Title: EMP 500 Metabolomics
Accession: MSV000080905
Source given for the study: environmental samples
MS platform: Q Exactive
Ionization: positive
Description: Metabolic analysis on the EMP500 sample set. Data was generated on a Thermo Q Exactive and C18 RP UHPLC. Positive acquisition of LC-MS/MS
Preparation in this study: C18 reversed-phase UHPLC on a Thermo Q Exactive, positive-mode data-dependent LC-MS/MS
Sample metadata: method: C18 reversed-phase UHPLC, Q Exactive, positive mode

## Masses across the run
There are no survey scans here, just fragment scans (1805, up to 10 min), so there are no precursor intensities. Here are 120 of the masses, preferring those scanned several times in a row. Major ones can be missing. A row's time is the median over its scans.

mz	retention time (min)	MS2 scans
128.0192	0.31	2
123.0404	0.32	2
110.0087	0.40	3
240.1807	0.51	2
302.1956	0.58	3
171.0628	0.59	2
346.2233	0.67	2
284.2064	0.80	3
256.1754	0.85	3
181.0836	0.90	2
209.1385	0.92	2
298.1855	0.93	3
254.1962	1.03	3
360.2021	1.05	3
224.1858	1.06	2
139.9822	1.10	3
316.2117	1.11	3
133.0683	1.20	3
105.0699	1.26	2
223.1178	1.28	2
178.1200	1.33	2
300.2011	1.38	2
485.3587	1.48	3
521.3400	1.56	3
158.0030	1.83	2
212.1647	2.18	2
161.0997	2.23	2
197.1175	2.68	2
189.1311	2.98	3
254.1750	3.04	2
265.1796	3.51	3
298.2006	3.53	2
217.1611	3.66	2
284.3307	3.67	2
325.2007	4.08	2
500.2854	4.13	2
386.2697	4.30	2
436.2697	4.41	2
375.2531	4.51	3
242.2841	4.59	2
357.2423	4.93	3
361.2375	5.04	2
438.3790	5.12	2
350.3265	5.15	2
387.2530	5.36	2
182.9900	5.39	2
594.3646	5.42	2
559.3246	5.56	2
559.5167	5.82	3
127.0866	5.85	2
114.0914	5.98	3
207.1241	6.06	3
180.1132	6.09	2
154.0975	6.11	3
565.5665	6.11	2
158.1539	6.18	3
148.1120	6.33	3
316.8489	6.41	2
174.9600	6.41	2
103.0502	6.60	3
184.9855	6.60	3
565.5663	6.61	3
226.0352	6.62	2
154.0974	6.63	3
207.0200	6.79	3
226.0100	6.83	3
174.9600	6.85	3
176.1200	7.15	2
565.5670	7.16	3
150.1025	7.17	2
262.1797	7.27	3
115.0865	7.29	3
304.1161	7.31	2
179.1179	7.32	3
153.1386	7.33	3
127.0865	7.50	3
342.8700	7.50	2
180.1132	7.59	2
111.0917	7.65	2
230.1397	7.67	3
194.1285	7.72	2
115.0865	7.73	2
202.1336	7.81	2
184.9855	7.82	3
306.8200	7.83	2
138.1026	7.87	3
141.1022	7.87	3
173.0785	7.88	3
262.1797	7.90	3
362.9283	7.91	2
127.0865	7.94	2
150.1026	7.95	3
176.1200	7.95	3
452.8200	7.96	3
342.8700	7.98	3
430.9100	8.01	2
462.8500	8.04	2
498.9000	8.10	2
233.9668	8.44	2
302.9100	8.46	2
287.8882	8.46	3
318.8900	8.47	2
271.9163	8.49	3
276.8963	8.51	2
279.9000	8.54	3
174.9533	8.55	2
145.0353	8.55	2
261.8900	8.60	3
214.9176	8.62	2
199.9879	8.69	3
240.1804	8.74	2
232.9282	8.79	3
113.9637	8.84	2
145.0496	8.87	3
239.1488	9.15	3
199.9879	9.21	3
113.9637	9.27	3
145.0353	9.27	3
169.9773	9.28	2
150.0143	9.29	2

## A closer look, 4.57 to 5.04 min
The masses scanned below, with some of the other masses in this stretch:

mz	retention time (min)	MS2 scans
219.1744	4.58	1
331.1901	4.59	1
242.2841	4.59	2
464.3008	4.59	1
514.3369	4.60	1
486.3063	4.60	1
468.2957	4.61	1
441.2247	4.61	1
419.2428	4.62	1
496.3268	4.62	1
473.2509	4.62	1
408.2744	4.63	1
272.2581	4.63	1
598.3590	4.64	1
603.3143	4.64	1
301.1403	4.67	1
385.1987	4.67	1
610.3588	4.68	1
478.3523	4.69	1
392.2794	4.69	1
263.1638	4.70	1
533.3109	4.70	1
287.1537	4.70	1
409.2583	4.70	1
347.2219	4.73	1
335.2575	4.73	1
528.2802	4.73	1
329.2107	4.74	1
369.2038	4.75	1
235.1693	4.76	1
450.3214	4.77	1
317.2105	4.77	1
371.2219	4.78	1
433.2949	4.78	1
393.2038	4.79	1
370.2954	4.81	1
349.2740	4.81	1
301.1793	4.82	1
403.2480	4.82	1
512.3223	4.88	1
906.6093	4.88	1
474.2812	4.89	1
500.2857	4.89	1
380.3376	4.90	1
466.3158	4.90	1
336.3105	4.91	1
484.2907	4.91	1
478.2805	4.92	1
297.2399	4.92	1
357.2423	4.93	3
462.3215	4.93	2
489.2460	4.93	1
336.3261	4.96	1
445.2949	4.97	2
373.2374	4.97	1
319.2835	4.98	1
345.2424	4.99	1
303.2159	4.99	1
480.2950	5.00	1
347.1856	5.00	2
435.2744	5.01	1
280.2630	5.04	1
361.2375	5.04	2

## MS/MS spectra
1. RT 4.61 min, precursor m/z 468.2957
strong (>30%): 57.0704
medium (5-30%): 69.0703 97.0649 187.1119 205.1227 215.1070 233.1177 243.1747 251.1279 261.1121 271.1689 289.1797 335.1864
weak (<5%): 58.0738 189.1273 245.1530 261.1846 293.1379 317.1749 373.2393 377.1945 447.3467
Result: Ion C25H42NO7+, likely [M+NH4]+ of C25H38O7; structure open.

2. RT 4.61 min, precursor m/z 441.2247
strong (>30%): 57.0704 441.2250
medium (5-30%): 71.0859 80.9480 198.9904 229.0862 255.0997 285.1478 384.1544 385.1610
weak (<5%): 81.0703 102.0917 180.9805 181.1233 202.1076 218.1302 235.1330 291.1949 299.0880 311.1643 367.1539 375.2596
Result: Precursor loses C4H8 to 385.1610. Ion formula probably C24H34NaO6+.

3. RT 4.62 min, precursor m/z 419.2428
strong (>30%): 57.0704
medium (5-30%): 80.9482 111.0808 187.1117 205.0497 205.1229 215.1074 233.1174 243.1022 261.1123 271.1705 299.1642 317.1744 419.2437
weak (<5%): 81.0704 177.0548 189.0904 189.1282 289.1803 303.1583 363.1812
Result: Ion C24H35O6+, likely [M+H]+ of C24H34O6; structure open.

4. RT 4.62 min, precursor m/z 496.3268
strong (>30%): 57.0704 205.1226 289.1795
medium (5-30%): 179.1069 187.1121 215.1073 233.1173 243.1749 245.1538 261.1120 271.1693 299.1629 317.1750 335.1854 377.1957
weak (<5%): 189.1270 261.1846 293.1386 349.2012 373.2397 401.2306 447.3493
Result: Ion C27H46NO7+, likely [M+NH4]+ of C27H42O7; structure open.

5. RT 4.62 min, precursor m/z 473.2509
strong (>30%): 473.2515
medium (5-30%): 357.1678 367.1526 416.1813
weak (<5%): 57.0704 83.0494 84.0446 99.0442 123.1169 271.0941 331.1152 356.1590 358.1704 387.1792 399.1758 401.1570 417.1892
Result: Elutes with scan 1, and the two masses fit one molecule, C25H38O7, as [M+NH4]+ there and [M+Na]+ here. The ion is then C25H38NaO7+.

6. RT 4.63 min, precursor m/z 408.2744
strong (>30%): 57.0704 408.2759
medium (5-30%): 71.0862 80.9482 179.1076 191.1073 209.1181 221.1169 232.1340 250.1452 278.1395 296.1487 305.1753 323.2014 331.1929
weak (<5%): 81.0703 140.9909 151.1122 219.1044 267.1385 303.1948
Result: Ion formula probably C23H38NO5+.
Candidates, with the chance of each:
CC1=C(O)C(C)(CCCCCC(C)CCCCc2ccc(O)cc2)OOC1=O as [M+NH4]+, p=0.14
CC(C)(C)NCCC(O)c1ccc(OC(=O)C(C)(C)C)c(OC(=O)C(C)(C)C)c1 as [M+H]+, p=0.06
something else, p=0.80

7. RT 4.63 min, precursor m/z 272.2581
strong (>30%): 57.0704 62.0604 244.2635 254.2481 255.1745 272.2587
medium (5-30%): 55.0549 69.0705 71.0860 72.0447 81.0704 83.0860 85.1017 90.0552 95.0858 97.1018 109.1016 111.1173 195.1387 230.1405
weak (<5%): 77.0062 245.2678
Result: Precursor loses H2O to 254.2481, CO to 244.2635. Ion C16H34NO2+, likely [M+H]+ of C16H33NO2; structure open.

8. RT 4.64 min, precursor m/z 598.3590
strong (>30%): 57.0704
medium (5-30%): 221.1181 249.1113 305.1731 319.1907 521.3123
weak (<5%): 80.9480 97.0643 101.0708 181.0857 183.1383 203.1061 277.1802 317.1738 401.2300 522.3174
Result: Ion C31H52NO10+, likely [M+NH4]+ of C31H48O10; structure open.

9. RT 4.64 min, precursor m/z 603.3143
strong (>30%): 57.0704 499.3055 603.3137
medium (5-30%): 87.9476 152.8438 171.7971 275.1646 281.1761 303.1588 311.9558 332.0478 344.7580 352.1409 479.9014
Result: Comes out with scan 8, and the two masses fit one molecule, C31H48O10, as [M+NH4]+ there and [M+Na]+ here. So this ion is probably C31H48NaO10+.

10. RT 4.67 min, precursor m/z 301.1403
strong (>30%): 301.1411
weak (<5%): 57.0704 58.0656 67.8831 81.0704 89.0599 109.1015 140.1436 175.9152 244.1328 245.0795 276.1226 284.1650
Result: Ion formula probably C16H22NaO4+. A better scan would help confirm this.

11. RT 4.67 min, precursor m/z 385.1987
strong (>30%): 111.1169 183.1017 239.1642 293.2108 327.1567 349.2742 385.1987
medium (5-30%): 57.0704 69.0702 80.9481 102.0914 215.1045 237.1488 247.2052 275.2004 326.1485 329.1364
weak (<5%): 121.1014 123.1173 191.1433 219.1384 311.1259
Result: Ion C21H30NaO5+, likely [M+Na]+ of C21H30O5; structure open.

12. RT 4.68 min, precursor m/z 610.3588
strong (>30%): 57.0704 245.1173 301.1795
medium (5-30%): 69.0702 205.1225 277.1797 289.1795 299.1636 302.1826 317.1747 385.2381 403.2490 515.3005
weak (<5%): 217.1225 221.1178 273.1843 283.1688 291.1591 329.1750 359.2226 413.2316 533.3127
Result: Ion C32H52NO10+, likely [M+NH4]+ of C32H48O10; structure open.

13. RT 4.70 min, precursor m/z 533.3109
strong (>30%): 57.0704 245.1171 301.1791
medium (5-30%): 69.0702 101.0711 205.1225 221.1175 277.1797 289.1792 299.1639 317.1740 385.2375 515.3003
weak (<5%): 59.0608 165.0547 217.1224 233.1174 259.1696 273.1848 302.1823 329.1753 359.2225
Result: The ion is C30H45O8+. Likely class: Prenol lipids.

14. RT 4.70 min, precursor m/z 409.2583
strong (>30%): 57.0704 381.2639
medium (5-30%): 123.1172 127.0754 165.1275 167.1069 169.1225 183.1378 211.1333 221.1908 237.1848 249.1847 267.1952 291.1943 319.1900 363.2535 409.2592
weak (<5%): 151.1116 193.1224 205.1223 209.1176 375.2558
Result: The ion is C23H37O6+.

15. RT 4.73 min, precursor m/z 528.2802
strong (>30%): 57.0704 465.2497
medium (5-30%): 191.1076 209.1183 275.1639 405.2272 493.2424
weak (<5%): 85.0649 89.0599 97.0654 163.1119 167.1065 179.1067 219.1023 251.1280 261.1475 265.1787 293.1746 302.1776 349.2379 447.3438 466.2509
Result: Ion C26H42NO10+, likely [M+NH4]+ of C26H38O10; structure open. Likely class: Carboxylic acids and derivatives.

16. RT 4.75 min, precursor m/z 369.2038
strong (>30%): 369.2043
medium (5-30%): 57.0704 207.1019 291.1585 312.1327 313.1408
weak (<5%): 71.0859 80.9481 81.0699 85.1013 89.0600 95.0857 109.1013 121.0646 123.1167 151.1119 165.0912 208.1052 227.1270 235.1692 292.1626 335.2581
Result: Ion C21H30NaO4+, likely [M+Na]+ of C21H30O4; structure open.

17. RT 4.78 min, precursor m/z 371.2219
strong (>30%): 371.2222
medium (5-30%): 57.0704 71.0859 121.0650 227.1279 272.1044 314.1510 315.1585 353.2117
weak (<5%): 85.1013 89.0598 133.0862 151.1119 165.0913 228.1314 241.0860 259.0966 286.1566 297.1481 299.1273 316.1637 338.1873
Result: The ion is C23H31O4+.

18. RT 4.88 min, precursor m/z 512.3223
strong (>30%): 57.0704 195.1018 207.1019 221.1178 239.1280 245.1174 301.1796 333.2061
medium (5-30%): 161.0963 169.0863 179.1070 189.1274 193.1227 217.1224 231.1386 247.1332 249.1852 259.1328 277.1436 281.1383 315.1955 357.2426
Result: Ion C27H46NO8+, likely [M+NH4]+ of C27H42O8; structure open.

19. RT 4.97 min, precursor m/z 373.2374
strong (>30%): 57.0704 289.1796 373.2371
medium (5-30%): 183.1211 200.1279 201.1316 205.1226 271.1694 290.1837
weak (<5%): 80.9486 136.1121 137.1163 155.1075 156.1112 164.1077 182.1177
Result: Ion formula probably C23H33O4+.
Candidates for C23H32O4 [M+H]+, with the chance of each:
CC(C)(C)C(=O)Oc1cc(O)cc2c1C1CCC3(C)C(O)CCC3C1CC2, p=0.06
CC(C)(C)C(=O)Oc1ccc2c(c1)CCC1C2CCC2(C)C(O)C(O)CC12, p=0.05
something else, p=0.89

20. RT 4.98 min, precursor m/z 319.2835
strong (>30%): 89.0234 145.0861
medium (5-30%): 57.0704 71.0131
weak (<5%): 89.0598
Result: Tentatively Triethylene Glycol Monododecyl Ether, CCCCCCCCCCCCOCCOCCOCCO or a related isomer (C18H38O4, [M+H]+).

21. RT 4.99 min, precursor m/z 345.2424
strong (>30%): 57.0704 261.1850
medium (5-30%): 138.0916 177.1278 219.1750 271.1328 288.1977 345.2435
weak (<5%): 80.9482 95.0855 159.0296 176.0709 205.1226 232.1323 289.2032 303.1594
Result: Ion C22H33O3+, likely [M+H]+ of C22H32O3; structure open.

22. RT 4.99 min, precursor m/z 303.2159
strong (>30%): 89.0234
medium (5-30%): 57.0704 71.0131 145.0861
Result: Tentatively dibutyl 2-butoxybutanedioate, CCCCOC(=O)CC(OCCCC)C(=O)OCCCC (C16H30O5, [M+H]+).
Candidates for C16H30O5 [M+H]+, with the chance of each:
dibutyl 2-butoxybutanedioate, CCCCOC(=O)CC(OCCCC)C(=O)OCCCC, p=0.60
bis(2-methylpropyl) 2-(2-methylpropoxy)butanedioate, CC(C)COC(=O)CC(OCC(C)C)C(=O)OCC(C)C, p=0.09
something else, p=0.31

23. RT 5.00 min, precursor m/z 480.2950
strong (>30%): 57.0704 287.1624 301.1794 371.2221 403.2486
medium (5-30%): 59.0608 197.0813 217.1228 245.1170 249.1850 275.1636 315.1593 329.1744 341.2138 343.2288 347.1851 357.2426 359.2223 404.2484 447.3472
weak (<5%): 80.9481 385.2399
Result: Ion C26H42NO7+, likely [M+NH4]+ of C26H38O7; structure open.

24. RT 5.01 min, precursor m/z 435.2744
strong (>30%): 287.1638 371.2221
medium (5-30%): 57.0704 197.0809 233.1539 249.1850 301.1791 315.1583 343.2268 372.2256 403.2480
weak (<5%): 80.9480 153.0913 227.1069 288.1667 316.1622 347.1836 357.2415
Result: Precursor loses CH4O to 403.2480. Ion C25H39O6+, likely [M+H]+ of C25H38O6; structure open.

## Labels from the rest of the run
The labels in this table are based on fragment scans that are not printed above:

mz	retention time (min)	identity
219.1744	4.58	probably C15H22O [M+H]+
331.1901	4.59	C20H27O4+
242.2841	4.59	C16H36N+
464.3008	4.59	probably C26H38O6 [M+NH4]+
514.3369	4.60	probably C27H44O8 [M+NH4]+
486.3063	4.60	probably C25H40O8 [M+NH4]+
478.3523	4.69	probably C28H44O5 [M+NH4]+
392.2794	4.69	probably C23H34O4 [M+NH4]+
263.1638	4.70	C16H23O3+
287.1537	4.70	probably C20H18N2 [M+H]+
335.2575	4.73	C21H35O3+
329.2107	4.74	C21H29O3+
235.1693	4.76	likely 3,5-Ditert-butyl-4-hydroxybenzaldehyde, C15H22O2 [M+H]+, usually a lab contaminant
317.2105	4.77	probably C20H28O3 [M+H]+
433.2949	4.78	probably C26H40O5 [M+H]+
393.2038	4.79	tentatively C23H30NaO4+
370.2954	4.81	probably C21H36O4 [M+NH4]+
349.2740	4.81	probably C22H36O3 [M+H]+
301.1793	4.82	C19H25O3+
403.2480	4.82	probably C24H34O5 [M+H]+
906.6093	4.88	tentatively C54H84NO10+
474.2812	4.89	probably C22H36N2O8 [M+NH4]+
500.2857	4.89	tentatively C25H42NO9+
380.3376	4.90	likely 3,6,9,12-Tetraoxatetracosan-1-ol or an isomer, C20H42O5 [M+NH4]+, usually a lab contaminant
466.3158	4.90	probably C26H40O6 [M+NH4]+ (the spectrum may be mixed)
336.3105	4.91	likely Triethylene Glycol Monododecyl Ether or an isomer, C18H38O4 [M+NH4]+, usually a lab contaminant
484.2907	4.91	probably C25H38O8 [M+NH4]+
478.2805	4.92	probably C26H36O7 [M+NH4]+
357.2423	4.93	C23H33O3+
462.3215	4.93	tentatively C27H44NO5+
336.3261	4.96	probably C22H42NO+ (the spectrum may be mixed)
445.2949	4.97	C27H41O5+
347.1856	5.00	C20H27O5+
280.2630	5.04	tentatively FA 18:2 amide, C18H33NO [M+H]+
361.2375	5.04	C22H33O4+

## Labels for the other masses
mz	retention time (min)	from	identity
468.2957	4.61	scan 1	probably C25H38O7 [M+NH4]+
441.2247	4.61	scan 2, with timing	probably [M+Na]+ of the molecule that gives 419.2428 (C24H34O6)
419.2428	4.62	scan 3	probably C24H34O6 [M+H]+
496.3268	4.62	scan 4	probably C27H42O7 [M+NH4]+
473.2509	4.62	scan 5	tentatively C25H38NaO7+
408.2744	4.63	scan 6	tentatively C23H38NO5+
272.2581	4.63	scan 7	probably C16H33NO2 [M+H]+
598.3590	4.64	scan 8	probably C31H48O10 [M+NH4]+
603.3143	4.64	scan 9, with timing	probably [M+Na]+ of the molecule that gives 598.3590 (C31H48O10)
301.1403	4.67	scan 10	tentatively C16H22NaO4+
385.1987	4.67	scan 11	probably C21H30O5 [M+Na]+
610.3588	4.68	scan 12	probably C32H48O10 [M+NH4]+
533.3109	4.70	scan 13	C30H45O8+
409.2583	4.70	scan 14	C23H37O6+
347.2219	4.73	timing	probably [M+H]+ of the molecule that gives 369.2038 (C21H30O4)
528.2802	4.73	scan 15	probably C26H38O10 [M+NH4]+
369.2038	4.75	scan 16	probably C21H30O4 [M+Na]+
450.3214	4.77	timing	probably [M+NH4]+ of the molecule that gives 433.2949 (C26H40O5)
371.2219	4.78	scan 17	C23H31O4+
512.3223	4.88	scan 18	probably C27H42O8 [M+NH4]+
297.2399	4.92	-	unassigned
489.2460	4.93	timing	probably [M+Na]+ of the molecule that gives 484.2907 (C25H38O8)
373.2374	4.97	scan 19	tentatively C23H33O4+
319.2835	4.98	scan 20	tentatively Triethylene Glycol Monododecyl Ether or an isomer, C18H38O4 [M+H]+, usually a lab contaminant
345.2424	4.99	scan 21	probably C22H32O3 [M+H]+
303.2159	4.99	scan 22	tentatively dibutyl 2-butoxybutanedioate, C16H30O5 [M+H]+, usually a lab contaminant
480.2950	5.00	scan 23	probably C26H38O7 [M+NH4]+
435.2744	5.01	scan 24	probably C25H38O6 [M+H]+

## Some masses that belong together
- At 4.62 min, 2 masses probably come from one molecule, C24H34O6: 419.2428 [M+H]+ and 441.2247 [M+Na]+.
- At 4.64 min, 2 masses probably come from one molecule, C31H48O10: 598.3590 [M+NH4]+ and 603.3143 [M+Na]+.
- At 4.75 min, 2 masses probably come from one molecule, C21H30O4: 369.2038 [M+Na]+ and 347.2219 [M+H]+.
- At 4.78 min, 2 masses probably come from one molecule, C26H40O5: 433.2949 [M+H]+ and 450.3214 [M+NH4]+.
- At 4.91 min, 2 masses probably come from one molecule, C25H38O8: 484.2907 [M+NH4]+ and 489.2460 [M+Na]+.